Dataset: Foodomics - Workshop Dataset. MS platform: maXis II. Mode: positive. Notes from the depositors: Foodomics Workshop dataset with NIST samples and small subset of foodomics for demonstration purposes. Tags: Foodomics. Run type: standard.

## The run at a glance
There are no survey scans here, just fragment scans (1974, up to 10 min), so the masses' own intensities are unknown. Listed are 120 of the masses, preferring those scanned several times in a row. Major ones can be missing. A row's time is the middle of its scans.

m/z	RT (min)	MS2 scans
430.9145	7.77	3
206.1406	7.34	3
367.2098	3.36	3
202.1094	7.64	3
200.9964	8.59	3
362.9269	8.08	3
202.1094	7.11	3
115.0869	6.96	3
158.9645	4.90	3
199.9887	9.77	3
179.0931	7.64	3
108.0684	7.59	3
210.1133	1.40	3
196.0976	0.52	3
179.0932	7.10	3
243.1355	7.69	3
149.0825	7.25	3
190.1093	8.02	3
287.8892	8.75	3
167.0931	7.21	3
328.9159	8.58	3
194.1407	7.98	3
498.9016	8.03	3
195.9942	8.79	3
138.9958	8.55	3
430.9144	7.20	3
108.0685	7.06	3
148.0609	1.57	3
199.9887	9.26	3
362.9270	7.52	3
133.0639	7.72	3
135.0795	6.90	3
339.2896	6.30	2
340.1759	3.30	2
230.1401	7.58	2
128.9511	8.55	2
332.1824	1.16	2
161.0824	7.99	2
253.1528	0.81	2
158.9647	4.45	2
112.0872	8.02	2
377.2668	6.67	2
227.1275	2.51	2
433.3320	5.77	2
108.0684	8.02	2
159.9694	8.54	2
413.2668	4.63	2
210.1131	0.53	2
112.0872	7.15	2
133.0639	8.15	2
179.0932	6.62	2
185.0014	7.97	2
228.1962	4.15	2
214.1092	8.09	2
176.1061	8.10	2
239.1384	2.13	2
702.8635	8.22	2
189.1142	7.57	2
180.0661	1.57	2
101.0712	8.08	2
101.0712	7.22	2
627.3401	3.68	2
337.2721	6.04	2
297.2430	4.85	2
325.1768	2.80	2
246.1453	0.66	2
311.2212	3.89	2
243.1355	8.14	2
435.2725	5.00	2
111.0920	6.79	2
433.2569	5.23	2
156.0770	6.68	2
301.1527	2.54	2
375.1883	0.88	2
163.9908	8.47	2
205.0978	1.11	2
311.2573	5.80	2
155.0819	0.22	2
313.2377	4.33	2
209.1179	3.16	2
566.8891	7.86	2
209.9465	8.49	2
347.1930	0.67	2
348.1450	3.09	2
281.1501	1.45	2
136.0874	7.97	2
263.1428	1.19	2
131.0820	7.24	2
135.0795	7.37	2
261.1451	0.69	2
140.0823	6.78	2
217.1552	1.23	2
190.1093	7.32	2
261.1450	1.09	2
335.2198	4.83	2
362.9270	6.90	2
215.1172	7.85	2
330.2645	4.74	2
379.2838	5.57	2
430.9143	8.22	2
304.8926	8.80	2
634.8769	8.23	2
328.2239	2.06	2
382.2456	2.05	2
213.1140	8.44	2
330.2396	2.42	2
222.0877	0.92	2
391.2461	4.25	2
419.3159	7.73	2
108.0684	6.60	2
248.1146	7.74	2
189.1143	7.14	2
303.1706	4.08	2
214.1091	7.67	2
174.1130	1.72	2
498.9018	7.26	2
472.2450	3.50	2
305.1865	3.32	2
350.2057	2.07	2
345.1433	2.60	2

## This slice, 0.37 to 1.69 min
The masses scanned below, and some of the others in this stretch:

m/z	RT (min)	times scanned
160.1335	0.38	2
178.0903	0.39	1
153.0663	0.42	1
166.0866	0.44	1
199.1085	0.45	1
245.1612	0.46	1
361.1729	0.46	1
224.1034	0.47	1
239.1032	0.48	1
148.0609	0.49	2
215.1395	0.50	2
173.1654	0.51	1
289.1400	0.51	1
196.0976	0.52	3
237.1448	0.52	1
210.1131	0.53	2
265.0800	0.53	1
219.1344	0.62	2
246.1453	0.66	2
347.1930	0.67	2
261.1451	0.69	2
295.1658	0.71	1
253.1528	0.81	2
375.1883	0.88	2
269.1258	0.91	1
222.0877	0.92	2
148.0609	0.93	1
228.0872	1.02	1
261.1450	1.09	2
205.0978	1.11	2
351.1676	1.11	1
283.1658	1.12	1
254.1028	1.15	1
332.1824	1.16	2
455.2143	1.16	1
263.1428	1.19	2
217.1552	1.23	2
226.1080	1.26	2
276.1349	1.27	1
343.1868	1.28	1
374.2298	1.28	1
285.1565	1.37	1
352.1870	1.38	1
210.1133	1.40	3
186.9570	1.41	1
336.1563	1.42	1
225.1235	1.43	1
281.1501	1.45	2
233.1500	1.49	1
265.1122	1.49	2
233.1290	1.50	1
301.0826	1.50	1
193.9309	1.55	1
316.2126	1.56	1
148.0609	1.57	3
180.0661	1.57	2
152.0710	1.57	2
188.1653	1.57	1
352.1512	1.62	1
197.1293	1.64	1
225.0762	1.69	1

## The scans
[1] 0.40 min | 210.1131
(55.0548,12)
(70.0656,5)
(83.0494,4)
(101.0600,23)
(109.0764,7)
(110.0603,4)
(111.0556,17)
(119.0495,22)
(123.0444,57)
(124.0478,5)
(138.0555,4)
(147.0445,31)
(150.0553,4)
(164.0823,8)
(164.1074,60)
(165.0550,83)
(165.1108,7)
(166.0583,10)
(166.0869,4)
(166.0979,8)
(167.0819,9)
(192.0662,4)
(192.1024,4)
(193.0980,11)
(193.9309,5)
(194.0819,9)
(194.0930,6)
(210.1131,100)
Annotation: C11H16NO3+; most likely C11H15NO3 as [M+H]+. No structure assigned.
Peak assignments:
m/z 210.1131 precursor
m/z 194.0819 C10H12NO3+ loss of CH4
m/z 192.1024 C11H14NO2+ loss of H2O
m/z 166.0869 C9H12NO2+ loss of C2H4O
m/z 165.0550 C9H9O3+ loss of C2H7N
m/z 164.1074 C10H14NO+ loss of CH2O2
m/z 150.0553 C8H8NO2+ loss of C3H8O
m/z 147.0445 C9H7O2+
m/z 138.0555 C7H8NO2+ loss of C4H8O
m/z 123.0444 C7H7O2+ loss of C4H9NO
m/z 119.0495 C8H7O+ loss of C3H9NO2
m/z 110.0603 C6H8NO+ loss of C5H8O2
m/z 101.0600 C5H9O2+ loss of C6H7NO
m/z 83.0494 C5H7O+ loss of C6H9NO2
m/z 70.0656 C4H8N+ loss of C7H8O3
m/z 55.0548 C4H7+ loss of C7H9NO3

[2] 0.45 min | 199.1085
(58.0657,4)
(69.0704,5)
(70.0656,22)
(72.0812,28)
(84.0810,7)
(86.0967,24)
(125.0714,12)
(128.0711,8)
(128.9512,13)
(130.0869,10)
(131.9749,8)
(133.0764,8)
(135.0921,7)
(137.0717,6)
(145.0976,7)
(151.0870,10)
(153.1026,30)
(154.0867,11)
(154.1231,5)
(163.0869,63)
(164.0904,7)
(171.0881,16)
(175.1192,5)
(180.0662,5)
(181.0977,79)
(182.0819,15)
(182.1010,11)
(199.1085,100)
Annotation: C9H15N2O3+; most likely C9H14N2O3 as [M+H]+. No structure assigned.
Chance of each structure for C9H14N2O3 [M+H]+:
2-Methyl-3-(2',3',4'-trihydroxybutyl)pyrazine, Cc1nccnc1CC(O)C(O)CO: 0.08
4-(6-methylpyrazin-2-yl)butane-1,2,3-triol, Cc1cncc(CC(O)C(O)CO)n1: 0.04
not listed: 0.88
Peak assignments:
m/z 199.1085 precursor
m/z 182.0819 C9H12NO3+ loss of NH3
m/z 181.0977 C9H13N2O2+ loss of H2O
m/z 163.0869 C9H11N2O+ loss of 2 H2O
m/z 154.0867 C8H12NO2+ loss of CH3NO
m/z 153.1026 C8H13N2O+ loss of CH2O2
m/z 151.0870 C8H11N2O+ loss of CH4O2
m/z 145.0976 C6H13N2O2+ loss of C3H2O
m/z 137.0717 C7H9N2O+ loss of C2H6O2
m/z 135.0921 C8H11N2+ loss of CH2O2 + H2O
m/z 133.0764 C8H9N2+
m/z 130.0869 C6H12NO2+ loss of C3H3NO
m/z 128.0711 C6H10NO2+ loss of C3H5NO
m/z 125.0714 C6H9N2O+ loss of C3H6O2
m/z 86.0967 C5H12N+ loss of C4H3NO3
m/z 84.0810 C5H10N+ loss of C4H5NO3
m/z 72.0812 C4H10N+ loss of C5H5NO3
m/z 70.0656 C4H8N+ loss of C5H7NO3
m/z 69.0704 C5H9+ loss of C4H6N2O3
m/z 58.0657 C3H8N+ loss of C6H7NO3

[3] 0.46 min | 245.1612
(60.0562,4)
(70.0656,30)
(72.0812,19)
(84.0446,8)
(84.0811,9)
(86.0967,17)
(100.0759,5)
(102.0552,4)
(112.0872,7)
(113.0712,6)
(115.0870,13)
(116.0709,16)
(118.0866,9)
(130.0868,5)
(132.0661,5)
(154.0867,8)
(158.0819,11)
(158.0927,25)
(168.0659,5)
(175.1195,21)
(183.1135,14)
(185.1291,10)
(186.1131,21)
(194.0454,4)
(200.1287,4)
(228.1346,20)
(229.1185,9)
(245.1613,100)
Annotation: C10H20N4O3, [M+H]+: C4:0 N-Acyl Arginine or an isomer (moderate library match). C(CCN=C(N)N)C(NC(=O)CCC)C(=O)O.
Peak assignments:
m/z 245.1613 precursor
m/z 228.1346 C10H18N3O3+ loss of NH3
m/z 186.1131 C9H16NO3+ loss of CH5N3
m/z 185.1291 C9H17N2O2+ loss of CH4N2O
m/z 175.1195 C6H15N4O2+ loss of C4H6O
m/z 158.0927 C6H12N3O2+ loss of C4H9NO
m/z 116.0709 C5H10NO2+ loss of C5H11N3O
m/z 115.0870 C5H11N2O+ loss of C5H10N2O2
m/z 113.0712 C5H9N2O+ loss of C5H12N2O2
m/z 112.0872 C5H10N3+ loss of C5H11NO3
m/z 72.0812 C4H10N+ loss of C6H11N3O3
m/z 70.0656 C4H8N+ loss of C6H13N3O3

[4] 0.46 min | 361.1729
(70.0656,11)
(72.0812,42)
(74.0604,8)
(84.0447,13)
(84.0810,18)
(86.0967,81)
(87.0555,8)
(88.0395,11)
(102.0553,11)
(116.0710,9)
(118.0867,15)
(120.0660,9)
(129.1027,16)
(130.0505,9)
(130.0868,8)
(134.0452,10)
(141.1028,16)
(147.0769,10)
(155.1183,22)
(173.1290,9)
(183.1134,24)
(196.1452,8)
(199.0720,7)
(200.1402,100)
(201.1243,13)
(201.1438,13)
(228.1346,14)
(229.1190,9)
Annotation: C14H25N4O7+; most likely C14H24N4O7 as [M+H]+. No structure assigned.
Peak assignments:
m/z 229.1190 C10H17N2O4+ loss of C4H8N2O3
m/z 228.1346 C10H18N3O3+ loss of C4H7NO4
m/z 201.1243 C9H17N2O3+ loss of C5H8N2O4
m/z 200.1402 C9H18N3O2+ loss of C5H7NO5
m/z 199.0720 C8H11N2O4+ loss of C6H14N2O3
m/z 196.1452 C10H18N3O+ loss of C4H7NO6
m/z 183.1134 C9H15N2O2+ loss of C5H10N2O5
m/z 173.1290 C8H17N2O2+ loss of C6H8N2O5
m/z 155.1183 C8H15N2O+
m/z 147.0769 C5H11N2O3+
m/z 141.1028 C7H13N2O+
m/z 134.0452 C4H8NO4+
m/z 130.0868 C6H12NO2+
m/z 130.0505 C5H8NO3+
m/z 129.1027 C6H13N2O+
m/z 120.0660 C4H10NO3+
m/z 118.0867 C5H12NO2+
m/z 116.0710 C5H10NO2+
m/z 102.0553 C4H8NO2+
m/z 88.0395 C3H6NO2+
m/z 87.0555 C3H7N2O+
m/z 86.0967 C5H12N+
m/z 84.0810 C5H10N+
m/z 84.0447 C4H6NO+
m/z 74.0604 C3H8NO+
m/z 72.0812 C4H10N+
m/z 70.0656 C4H8N+

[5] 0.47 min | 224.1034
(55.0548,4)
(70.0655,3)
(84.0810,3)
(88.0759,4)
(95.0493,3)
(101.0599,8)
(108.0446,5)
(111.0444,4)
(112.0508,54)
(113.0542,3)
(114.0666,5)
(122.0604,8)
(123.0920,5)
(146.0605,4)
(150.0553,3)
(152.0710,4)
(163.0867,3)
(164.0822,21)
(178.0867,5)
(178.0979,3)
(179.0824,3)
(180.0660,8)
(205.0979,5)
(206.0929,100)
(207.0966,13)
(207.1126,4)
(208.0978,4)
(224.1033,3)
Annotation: C10H14N3O3+; most likely C10H13N3O3 as [M+H]+. No structure assigned.
Peak assignments:
m/z 224.1033 precursor
m/z 206.0929 C10H12N3O2+ loss of H2O
m/z 180.0660 C9H10NO3+ loss of CH4N2
m/z 164.0822 C8H10N3O+ loss of C2H4O2
m/z 123.0920 C7H11N2+ loss of C3H3NO3
m/z 122.0604 C7H8NO+ loss of C3H6N2O2
m/z 114.0666 C4H8N3O+ loss of C6H6O2
m/z 112.0508 C4H6N3O+ loss of C6H8O2
m/z 108.0446 C6H6NO+ loss of C4H8N2O2
m/z 101.0599 C5H9O2+ loss of C5H5N3O
m/z 88.0759 C4H10NO+ loss of C6H4N2O2
m/z 55.0548 C4H7+ loss of C6H7N3O3

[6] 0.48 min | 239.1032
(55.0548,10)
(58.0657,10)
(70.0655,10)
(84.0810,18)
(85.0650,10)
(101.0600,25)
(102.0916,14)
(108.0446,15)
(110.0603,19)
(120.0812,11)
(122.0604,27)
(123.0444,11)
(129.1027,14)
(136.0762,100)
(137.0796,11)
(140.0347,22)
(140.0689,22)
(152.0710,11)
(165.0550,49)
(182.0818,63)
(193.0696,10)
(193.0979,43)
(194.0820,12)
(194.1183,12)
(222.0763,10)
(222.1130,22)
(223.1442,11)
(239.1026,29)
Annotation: Composition C11H15N2O4+; not identified further. Likely class: Carboxylic acids and derivatives.
Peak assignments:
m/z 239.1026 precursor
m/z 222.0763 C11H12NO4+ loss of NH3
m/z 194.0820 C10H12NO3+ loss of CH3NO
m/z 193.0979 C10H13N2O2+ loss of CH2O2
m/z 182.0818 C9H12NO3+ loss of C2H3NO
m/z 165.0550 C9H9O3+ loss of C2H6N2O
m/z 152.0710 C8H10NO2+ loss of C3H5NO2
m/z 140.0347 C6H6NO3+ loss of C5H9NO
m/z 136.0762 C8H10NO+ loss of C3H5NO3
m/z 123.0444 C7H7O2+ loss of C4H8N2O2
m/z 122.0604 C7H8NO+ loss of C4H7NO3
m/z 120.0812 C8H10N+ loss of C3H5NO4
m/z 110.0603 C6H8NO+ loss of C5H7NO3
m/z 108.0446 C6H6NO+ loss of C5H9NO3
m/z 102.0916 C5H12NO+ loss of C6H3NO3
m/z 101.0600 C5H9O2+ loss of C6H6N2O2
m/z 85.0650 C5H9O+ loss of C6H6N2O3
m/z 84.0810 C5H10N+ loss of C6H5NO4
m/z 70.0655 C4H8N+ loss of C7H7NO4
m/z 58.0657 C3H8N+ loss of C8H7NO4
m/z 55.0548 C4H7+ loss of C7H8N2O4

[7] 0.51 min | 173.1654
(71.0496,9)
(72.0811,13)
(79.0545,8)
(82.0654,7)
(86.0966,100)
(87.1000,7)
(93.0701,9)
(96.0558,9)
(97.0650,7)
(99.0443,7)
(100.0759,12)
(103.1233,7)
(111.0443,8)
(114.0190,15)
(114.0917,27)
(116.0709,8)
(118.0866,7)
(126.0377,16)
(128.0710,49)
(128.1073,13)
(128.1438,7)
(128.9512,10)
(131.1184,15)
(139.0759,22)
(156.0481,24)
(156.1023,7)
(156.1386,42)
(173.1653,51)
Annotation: C9H21N2O+; most likely C9H20N2O as [M+H]+. No structure assigned. Likely class: Carboximidic acids and derivatives.
Peak assignments:
m/z 173.1653 precursor
m/z 156.1386 C9H18NO+ loss of NH3
m/z 131.1184 C6H15N2O+ loss of C3H6
m/z 128.1438 C8H18N+ loss of CH3NO
m/z 128.1073 C7H14NO+ loss of C2H7N
m/z 114.0917 C6H12NO+ loss of C3H9N
m/z 103.1233 C5H15N2+ loss of C4H6O
m/z 100.0759 C5H10NO+ loss of C4H11N
m/z 93.0701 C7H9+
m/z 86.0966 C5H12N+ loss of C4H9NO
m/z 82.0654 C5H8N+
m/z 79.0545 C6H7+
m/z 72.0811 C4H10N+ loss of C5H11NO
m/z 71.0496 C4H7O+ loss of C5H14N2

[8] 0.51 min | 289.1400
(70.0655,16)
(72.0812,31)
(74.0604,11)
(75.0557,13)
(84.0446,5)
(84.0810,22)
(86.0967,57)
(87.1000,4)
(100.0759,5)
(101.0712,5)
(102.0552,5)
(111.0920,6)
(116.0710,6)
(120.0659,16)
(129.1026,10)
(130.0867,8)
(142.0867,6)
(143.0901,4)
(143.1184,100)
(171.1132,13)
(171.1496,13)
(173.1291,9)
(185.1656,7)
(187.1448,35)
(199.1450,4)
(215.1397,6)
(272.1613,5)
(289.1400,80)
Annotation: C12H21N2O6+; most likely C12H20N2O6 as [M+H]+. No structure assigned. Likely class: Carboxylic acids and derivatives.
Peak assignments:
m/z 289.1400 precursor
m/z 215.1397 C10H19N2O3+ loss of C2H2O3
m/z 199.1450 C10H19N2O2+ loss of C2H2O4
m/z 187.1448 C9H19N2O2+ loss of C3H2O4
m/z 173.1291 C8H17N2O2+ loss of C4H4O4
m/z 171.1496 C9H19N2O+ loss of C3H2O5
m/z 171.1132 C8H15N2O2+ loss of C4H6O4
m/z 143.1184 C7H15N2O+ loss of C5H6O5
m/z 142.0867 C7H12NO2+ loss of C5H9NO4
m/z 130.0867 C6H12NO2+ loss of C6H9NO4
m/z 129.1026 C6H13N2O+ loss of C6H8O5
m/z 120.0659 C4H10NO3+ loss of C8H11NO3
m/z 116.0710 C5H10NO2+ loss of C7H11NO4
m/z 111.0920 C6H11N2+ loss of C6H10O6
m/z 102.0552 C4H8NO2+ loss of C8H13NO4
m/z 101.0712 C4H9N2O+ loss of C8H12O5
m/z 100.0759 C5H10NO+ loss of C7H11NO5
m/z 86.0967 C5H12N+
m/z 84.0810 C5H10N+
m/z 84.0446 C4H6NO+
m/z 75.0557 C2H7N2O+
m/z 74.0604 C3H8NO+
m/z 72.0812 C4H10N+
m/z 70.0655 C4H8N+

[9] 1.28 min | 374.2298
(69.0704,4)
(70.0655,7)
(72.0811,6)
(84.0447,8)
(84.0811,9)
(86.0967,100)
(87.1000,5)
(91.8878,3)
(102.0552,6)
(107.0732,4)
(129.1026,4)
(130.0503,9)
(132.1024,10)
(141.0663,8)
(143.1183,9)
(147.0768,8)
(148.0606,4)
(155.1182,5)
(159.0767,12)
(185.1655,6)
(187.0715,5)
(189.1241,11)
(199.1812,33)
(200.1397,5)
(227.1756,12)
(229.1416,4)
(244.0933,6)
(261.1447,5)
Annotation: C17H32N3O6+; most likely C17H31N3O6 as [M+H]+. No structure assigned.
Chance of each structure for C17H31N3O6 [M+H]+:
Leu-Leu-Glu, CC(C)CC(N)C(=O)NC(CC(C)C)C(=O)NC(CCC(=O)O)C(=O)O: 0.11
Ile-Leu-Glu, CCC(C)C(N)C(=O)NC(CC(C)C)C(=O)NC(CCC(=O)O)C(=O)O: 0.06
Ile-Ile-Glu, CCC(C)C(N)C(=O)NC(C(=O)NC(CCC(=O)O)C(=O)O)C(C)CC: 0.04
not listed: 0.79
Peak assignments:
m/z 261.1447 C11H21N2O5+ loss of C6H11NO
m/z 244.0933 C9H14N3O5+ loss of C8H18O
m/z 227.1756 C12H23N2O2+ loss of C5H9NO4
m/z 200.1397 C9H18N3O2+ loss of C8H14O4
m/z 199.1812 C11H23N2O+ loss of C6H9NO5
m/z 189.1241 C8H17N2O3+ loss of C9H15NO3
m/z 187.0715 C7H11N2O4+ loss of C10H21NO2
m/z 185.1655 C10H21N2O+ loss of C7H11NO5
m/z 159.0767 C6H11N2O3+
m/z 155.1182 C8H15N2O+
m/z 148.0606 C5H10NO4+
m/z 147.0768 C5H11N2O3+
m/z 143.1183 C7H15N2O+
m/z 141.0663 C6H9N2O2+
m/z 132.1024 C6H14NO2+
m/z 130.0503 C5H8NO3+
m/z 102.0552 C4H8NO2+
m/z 86.0967 C5H12N+
m/z 84.0811 C5H10N+
m/z 84.0447 C4H6NO+
m/z 72.0811 C4H10N+
m/z 70.0655 C4H8N+

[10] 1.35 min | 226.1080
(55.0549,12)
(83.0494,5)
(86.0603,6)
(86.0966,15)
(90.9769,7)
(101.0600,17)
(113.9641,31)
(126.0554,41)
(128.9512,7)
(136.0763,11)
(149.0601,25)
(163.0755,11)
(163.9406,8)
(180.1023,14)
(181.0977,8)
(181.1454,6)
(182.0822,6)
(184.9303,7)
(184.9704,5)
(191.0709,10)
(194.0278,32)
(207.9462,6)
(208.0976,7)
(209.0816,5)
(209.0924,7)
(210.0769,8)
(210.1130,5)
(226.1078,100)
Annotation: C11H16NO4+; most likely C11H15NO4 as [M+H]+. No structure assigned.
Peak assignments:
m/z 226.1078 precursor
m/z 210.0769 C10H12NO4+ loss of CH4
m/z 209.0816 C11H13O4+ loss of NH3
m/z 208.0976 C11H14NO3+ loss of H2O
m/z 191.0709 C11H11O3+ loss of H2O + NH3
m/z 182.0822 C9H12NO3+ loss of C2H4O
m/z 180.1023 C10H14NO2+ loss of CH2O2
m/z 163.0755 C10H11O2+ loss of CH5NO2
m/z 149.0601 C9H9O2+ loss of C2H7NO2
m/z 136.0763 C8H10NO+ loss of C3H6O3
m/z 126.0554 C6H8NO2+ loss of C5H8O2
m/z 101.0600 C5H9O2+ loss of C6H7NO2
m/z 86.0966 C5H12N+ loss of C6H4O4
m/z 86.0603 C4H8NO+ loss of C7H8O3
m/z 83.0494 C5H7O+ loss of C6H9NO3
m/z 55.0549 C4H7+ loss of C7H9NO4

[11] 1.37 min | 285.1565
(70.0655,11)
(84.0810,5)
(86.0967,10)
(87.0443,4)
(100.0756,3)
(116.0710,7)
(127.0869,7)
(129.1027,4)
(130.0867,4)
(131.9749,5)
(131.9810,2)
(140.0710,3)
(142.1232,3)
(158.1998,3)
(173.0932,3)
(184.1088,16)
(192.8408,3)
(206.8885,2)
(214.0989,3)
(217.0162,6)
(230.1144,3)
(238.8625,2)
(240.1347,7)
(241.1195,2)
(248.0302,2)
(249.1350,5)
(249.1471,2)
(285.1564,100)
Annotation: Tentative composition C12H21N4O4+. The call may need more than this one scan.
Peak assignments:
m/z 285.1564 precursor
m/z 249.1350 C12H17N4O2+ loss of 2 H2O
m/z 241.1195 C11H17N2O4+ loss of CH4N2
m/z 240.1347 C11H18N3O3+ loss of CH3NO
m/z 230.1144 C9H16N3O4+ loss of C3H5N
m/z 214.0989 C12H12N3O+
m/z 184.1088 C8H14N3O2+ loss of C4H7NO2
m/z 173.0932 C7H13N2O3+ loss of C5H8N2O
m/z 142.1232 C8H16NO+ loss of C4H5N3O3
m/z 140.0710 C7H10NO2+ loss of C5H11N3O2
m/z 130.0867 C6H12NO2+ loss of C6H9N3O2
m/z 129.1027 C6H13N2O+ loss of C6H8N2O3
m/z 127.0869 C6H11N2O+ loss of C6H10N2O3
m/z 116.0710 C5H10NO2+ loss of C7H11N3O2
m/z 100.0756 C5H10NO+ loss of C7H11N3O3
m/z 87.0443 C4H7O2+ loss of C8H14N4O2
m/z 86.0967 C5H12N+ loss of C7H9N3O4
m/z 84.0810 C5H10N+
m/z 70.0655 C4H8N+

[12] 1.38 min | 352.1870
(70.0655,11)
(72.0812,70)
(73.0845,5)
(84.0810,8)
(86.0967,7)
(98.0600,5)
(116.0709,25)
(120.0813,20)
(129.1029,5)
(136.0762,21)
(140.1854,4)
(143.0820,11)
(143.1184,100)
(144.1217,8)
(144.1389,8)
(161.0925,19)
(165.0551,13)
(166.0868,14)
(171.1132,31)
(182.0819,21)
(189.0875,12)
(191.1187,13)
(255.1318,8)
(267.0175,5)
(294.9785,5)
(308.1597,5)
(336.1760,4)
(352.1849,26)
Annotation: Tentatively Ala-Val-Tyr, CC(N)C(=O)NC(C(=O)NC(Cc1ccc(O)cc1)C(=O)O)C(C)C or a related isomer (C17H25N3O5, [M+H]+). Likely class: Polypeptides.
Peak assignments:
m/z 352.1849 precursor
m/z 191.1187 C11H15N2O+ loss of C6H11NO4
m/z 189.0875 C7H13N2O4+ loss of C10H13NO
m/z 182.0819 C9H12NO3+ loss of C8H14N2O2
m/z 171.1132 C8H15N2O2+ loss of C9H11NO3
m/z 166.0868 C9H12NO2+ loss of C8H14N2O3
m/z 165.0551 C9H9O3+ loss of C8H17N3O2
m/z 161.0925 C6H13N2O3+ loss of C11H13NO2
m/z 144.1389 C8H18NO+
m/z 143.1184 C7H15N2O+
m/z 143.0820 C6H11N2O2+
m/z 136.0762 C8H10NO+
m/z 129.1029 C6H13N2O+
m/z 120.0813 C8H10N+
m/z 116.0709 C5H10NO2+
m/z 98.0600 C5H8NO+
m/z 86.0967 C5H12N+
m/z 84.0810 C5H10N+
m/z 72.0812 C4H10N+
m/z 70.0655 C4H8N+

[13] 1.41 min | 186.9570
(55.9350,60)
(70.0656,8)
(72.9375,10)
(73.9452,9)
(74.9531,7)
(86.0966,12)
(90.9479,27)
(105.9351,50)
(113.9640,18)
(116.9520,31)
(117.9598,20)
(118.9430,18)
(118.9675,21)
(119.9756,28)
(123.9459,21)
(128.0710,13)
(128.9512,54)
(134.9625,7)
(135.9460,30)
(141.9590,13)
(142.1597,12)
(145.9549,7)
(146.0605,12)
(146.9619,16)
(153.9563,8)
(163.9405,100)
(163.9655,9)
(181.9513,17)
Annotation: Reads as inorganic or metal-containing ion.

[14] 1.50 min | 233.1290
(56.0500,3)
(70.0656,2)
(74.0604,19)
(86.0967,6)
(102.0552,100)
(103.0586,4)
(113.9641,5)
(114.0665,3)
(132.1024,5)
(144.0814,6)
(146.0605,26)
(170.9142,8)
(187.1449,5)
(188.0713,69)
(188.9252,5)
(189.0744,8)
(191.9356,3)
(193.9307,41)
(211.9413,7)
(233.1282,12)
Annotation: [M+H]+ of C13H16N2O2, probably 2-(dimethylamino)-3-(1H-indol-3-yl)propanoic acid, CN(C)C(Cc1c[nH]c2ccccc12)C(=O)O. Likely class: Indoles and derivatives.
Chance of each structure for C13H16N2O2 [M+H]+:
2-(dimethylamino)-3-(1H-indol-3-yl)propanoic acid, CN(C)C(Cc1c[nH]c2ccccc12)C(=O)O: 0.71
not listed: 0.29
Peak assignments:
m/z 233.1282 precursor
m/z 188.0713 C11H10NO2+ loss of C2H7N
m/z 146.0605 C9H8NO+ loss of C4H9NO
m/z 144.0814 C10H10N+ loss of C3H7NO2
m/z 102.0552 C4H8NO2+ (*C(C(=O)O)N(C)C)
m/z 86.0967 C5H12N+ loss of C8H5NO2
m/z 74.0604 C3H8NO+ loss of C10H9NO

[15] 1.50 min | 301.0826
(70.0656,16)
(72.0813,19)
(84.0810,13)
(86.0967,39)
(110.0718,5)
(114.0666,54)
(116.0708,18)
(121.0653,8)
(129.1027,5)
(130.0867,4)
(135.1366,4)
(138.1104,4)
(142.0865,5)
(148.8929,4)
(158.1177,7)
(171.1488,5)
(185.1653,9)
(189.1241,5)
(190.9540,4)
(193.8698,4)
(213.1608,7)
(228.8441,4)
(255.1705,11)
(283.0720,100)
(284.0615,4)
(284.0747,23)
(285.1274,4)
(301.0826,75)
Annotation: C15H13N2O5+; most likely C15H12N2O5 as [M+H]+. No structure assigned.

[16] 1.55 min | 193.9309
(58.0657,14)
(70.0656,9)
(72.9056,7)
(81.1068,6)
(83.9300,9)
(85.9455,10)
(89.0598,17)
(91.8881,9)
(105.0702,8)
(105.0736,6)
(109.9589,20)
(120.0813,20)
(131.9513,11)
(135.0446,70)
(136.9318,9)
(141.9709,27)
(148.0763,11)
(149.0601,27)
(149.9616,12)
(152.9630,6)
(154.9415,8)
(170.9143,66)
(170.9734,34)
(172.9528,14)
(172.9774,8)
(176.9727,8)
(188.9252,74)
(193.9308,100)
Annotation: Reads as inorganic or metal-containing ion.

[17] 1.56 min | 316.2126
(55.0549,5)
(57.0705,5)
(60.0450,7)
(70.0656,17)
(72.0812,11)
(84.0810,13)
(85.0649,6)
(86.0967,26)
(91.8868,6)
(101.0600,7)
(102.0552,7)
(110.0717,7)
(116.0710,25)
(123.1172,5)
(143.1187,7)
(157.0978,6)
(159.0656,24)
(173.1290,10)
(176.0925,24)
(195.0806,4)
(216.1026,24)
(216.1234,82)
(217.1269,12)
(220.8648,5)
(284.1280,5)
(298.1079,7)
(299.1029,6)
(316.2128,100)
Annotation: C16H30NO5+; most likely C16H29NO5 as [M+H]+. No structure assigned.
Chance of each structure for C16H29NO5 [M+H]+:
COC(=O)CCC(=O)OCCN1C(C)(C)CC(O)CC1(C)C: 0.38
C=C(CC(=O)OC)OOCCN1C(C)(C)CC(O)CC1(C)C: 0.19
not listed: 0.43
Peak assignments:
m/z 316.2128 precursor
m/z 216.1234 C10H18NO4+ loss of C6H12O
m/z 176.0925 C7H14NO4+ loss of C9H16O
m/z 159.0656 C7H11O4+ loss of C9H19NO
m/z 123.1172 C9H15+ loss of C7H15NO5
m/z 116.0710 C5H10NO2+
m/z 102.0552 C4H8NO2+
m/z 101.0600 C5H9O2+
m/z 86.0967 C5H12N+
m/z 85.0649 C5H9O+
m/z 84.0810 C5H10N+
m/z 72.0812 C4H10N+
m/z 70.0656 C4H8N+
m/z 60.0450 C2H6NO+
m/z 57.0705 C4H9+
m/z 55.0549 C4H7+

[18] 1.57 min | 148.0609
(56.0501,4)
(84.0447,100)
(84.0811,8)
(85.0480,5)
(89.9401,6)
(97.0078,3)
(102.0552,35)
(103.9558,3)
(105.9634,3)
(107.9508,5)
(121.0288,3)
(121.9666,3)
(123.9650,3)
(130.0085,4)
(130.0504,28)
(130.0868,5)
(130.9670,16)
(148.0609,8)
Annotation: [M+H]+ of C5H9NO4, probably glutamic acid, NC(CCC(=O)O)C(=O)O. A better scan would help confirm this.
Chance of each structure for C5H9NO4 [M+H]+:
glutamic acid, NC(CCC(=O)O)C(=O)O: 0.88
not listed: 0.12
Peak assignments:
m/z 148.0609 precursor
m/z 130.0504 C5H8NO3+ loss of H2O
m/z 102.0552 C4H8NO2+ loss of CH2O2
m/z 84.0447 C4H6NO+ loss of CH2O2 + H2O

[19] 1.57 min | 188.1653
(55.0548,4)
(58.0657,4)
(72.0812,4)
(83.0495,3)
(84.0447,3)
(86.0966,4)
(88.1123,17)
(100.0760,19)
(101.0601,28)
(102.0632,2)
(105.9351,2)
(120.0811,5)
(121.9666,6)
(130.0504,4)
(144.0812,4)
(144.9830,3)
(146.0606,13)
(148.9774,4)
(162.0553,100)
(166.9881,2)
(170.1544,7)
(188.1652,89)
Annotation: C10H22NO2+; most likely C10H21NO2 as [M+H]+. No structure assigned.

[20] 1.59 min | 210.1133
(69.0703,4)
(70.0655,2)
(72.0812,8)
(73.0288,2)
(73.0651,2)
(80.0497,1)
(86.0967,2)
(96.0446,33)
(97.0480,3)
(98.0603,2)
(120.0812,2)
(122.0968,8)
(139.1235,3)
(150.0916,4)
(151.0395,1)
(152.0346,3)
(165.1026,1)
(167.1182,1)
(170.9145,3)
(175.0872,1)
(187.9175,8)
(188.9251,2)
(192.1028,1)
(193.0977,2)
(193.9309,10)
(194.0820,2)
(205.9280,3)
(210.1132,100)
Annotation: Tentative composition C11H16NO3+.
Peak assignments:
m/z 210.1132 precursor
m/z 194.0820 C10H12NO3+ loss of CH4
m/z 192.1028 C11H14NO2+ loss of H2O
m/z 152.0346 C7H6NO3+ loss of C4H10
m/z 151.0395 C8H7O3+ loss of C3H9N
m/z 150.0916 C9H12NO+ loss of C2H4O2
m/z 122.0968 C8H12N+ loss of C3H4O3
m/z 120.0812 C8H10N+ loss of C3H6O3
m/z 98.0603 C5H8NO+ loss of C6H8O2
m/z 96.0446 C5H6NO+ loss of C6H10O2
m/z 86.0967 C5H12N+ loss of C6H4O3
m/z 80.0497 C5H6N+ loss of C6H10O3
m/z 73.0651 C4H9O+ loss of C7H7NO2
m/z 73.0288 C3H5O2+ loss of C8H11NO
m/z 72.0812 C4H10N+ loss of C7H6O3
m/z 70.0655 C4H8N+ loss of C7H8O3
m/z 69.0703 C5H9+ loss of C6H7NO3

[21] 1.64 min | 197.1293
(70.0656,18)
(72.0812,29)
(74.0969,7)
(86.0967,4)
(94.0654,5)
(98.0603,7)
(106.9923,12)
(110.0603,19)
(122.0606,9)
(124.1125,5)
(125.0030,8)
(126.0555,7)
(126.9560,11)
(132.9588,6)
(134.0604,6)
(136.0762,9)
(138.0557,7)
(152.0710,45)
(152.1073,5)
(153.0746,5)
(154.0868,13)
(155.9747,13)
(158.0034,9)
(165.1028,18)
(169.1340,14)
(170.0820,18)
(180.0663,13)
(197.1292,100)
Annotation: Tentative composition C10H17N2O2+. The call may need more than this one scan.
Chance of each structure for C10H13NO2 [M+NH4]+:
phenacetin, CCOc1ccc(NC(C)=O)cc1: 0.32
not listed: 0.68
Peak assignments:
m/z 197.1292 precursor
m/z 169.1340 C9H17N2O+ loss of CO
m/z 165.1028 C9H13N2O+ loss of CH4O
m/z 154.0868 C8H12NO2+ loss of C2H5N
m/z 152.1073 C9H14NO+ loss of CH3NO
m/z 152.0710 C8H10NO2+ loss of C2H7N
m/z 138.0557 C7H8NO2+ loss of C3H9N
m/z 136.0762 C8H10NO+ loss of C2H7NO
m/z 134.0604 C8H8NO+
m/z 126.0555 C6H8NO2+ loss of C4H9N
m/z 124.1125 C8H14N+ loss of C2H3NO2
m/z 122.0606 C7H8NO+ loss of C3H9NO
m/z 110.0603 C6H8NO+ loss of C4H9NO
m/z 98.0603 C5H8NO+ loss of C5H9NO
m/z 94.0654 C6H8N+ loss of C4H9NO2
m/z 86.0967 C5H12N+ loss of C5H5NO2
m/z 74.0969 C4H12N+ loss of C6H5NO2
m/z 72.0812 C4H10N+ loss of C6H7NO2
m/z 70.0656 C4H8N+ loss of C6H9NO2

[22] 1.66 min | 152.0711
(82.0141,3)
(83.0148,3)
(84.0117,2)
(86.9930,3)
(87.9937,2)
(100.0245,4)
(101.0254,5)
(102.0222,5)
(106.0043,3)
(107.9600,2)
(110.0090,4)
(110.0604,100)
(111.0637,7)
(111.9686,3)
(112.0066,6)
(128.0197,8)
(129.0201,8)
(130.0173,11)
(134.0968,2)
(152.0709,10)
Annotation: Likely Acetaminophen, CC(=O)Nc1ccc(O)cc1 or a close isomer (C8H9NO2, [M+H]+). Likely class: Phenols.
Chance of each structure for C8H9NO2 [M+H]+:
Acetaminophen, CC(=O)Nc1ccc(O)cc1: 0.31
not listed: 0.69
Peak assignments:
m/z 152.0709 precursor
m/z 110.0604 C6H8NO+ loss of C2H2O

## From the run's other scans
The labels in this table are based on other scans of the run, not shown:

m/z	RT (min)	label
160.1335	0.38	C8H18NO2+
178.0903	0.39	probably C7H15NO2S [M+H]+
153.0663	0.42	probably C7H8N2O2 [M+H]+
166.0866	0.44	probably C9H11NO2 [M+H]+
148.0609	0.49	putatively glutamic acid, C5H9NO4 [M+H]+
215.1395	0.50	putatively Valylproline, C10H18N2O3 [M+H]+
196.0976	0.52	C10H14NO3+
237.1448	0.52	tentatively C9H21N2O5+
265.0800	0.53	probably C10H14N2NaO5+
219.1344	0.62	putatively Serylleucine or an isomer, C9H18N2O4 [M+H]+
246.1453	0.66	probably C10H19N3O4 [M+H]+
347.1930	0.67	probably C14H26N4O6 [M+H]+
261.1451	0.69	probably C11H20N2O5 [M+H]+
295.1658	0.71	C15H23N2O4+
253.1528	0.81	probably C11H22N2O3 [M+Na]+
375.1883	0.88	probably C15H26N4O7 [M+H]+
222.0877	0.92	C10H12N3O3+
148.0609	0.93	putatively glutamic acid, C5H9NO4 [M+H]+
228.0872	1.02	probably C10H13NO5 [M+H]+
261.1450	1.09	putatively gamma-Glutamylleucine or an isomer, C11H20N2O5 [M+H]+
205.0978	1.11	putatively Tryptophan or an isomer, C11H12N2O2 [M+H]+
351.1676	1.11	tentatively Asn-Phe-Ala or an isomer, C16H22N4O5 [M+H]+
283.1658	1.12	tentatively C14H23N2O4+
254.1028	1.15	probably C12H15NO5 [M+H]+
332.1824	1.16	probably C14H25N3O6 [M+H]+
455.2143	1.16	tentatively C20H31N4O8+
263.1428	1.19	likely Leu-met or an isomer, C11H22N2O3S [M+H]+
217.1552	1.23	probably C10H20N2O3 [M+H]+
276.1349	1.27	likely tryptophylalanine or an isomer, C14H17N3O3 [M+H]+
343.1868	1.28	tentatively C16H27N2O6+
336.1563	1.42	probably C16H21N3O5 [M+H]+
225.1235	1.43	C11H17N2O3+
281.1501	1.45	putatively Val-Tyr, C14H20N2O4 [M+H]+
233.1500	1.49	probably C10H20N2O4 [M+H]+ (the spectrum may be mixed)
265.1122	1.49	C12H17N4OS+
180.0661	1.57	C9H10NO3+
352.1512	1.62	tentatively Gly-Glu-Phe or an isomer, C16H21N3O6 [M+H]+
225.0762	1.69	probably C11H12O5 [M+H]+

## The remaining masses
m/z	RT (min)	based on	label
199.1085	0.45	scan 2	probably C9H14N2O3 [M+H]+
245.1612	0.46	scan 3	tentatively C4:0 N-Acyl Arginine or an isomer, C10H20N4O3 [M+H]+
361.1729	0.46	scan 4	probably C14H24N4O7 [M+H]+
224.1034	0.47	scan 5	probably C10H13N3O3 [M+H]+
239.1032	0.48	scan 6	C11H15N2O4+
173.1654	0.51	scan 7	probably C9H20N2O [M+H]+
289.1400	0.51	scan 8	probably C12H20N2O6 [M+H]+
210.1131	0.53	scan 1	probably C11H15NO3 [M+H]+
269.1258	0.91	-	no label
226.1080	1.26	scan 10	probably C11H15NO4 [M+H]+
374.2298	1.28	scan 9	probably C17H31N3O6 [M+H]+
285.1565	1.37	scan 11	tentatively C12H21N4O4+
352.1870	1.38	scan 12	tentatively Ala-Val-Tyr or an isomer, C17H25N3O5 [M+H]+
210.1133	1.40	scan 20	tentatively C11H16NO3+
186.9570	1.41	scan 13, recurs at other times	probably an inorganic or metal-containing ion (perhaps background, or a peak's tail)
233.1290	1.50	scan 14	likely 2-(dimethylamino)-3-(1H-indol-3-yl)propanoic acid, C13H16N2O2 [M+H]+
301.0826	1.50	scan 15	probably C15H12N2O5 [M+H]+
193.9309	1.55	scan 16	probably an inorganic or metal-containing ion
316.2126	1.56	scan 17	probably C16H29NO5 [M+H]+
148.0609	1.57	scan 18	likely glutamic acid, C5H9NO4 [M+H]+
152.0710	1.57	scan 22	likely Acetaminophen or an isomer, C8H9NO2 [M+H]+
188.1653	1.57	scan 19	probably C10H21NO2 [M+H]+
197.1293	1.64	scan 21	tentatively C10H17N2O2+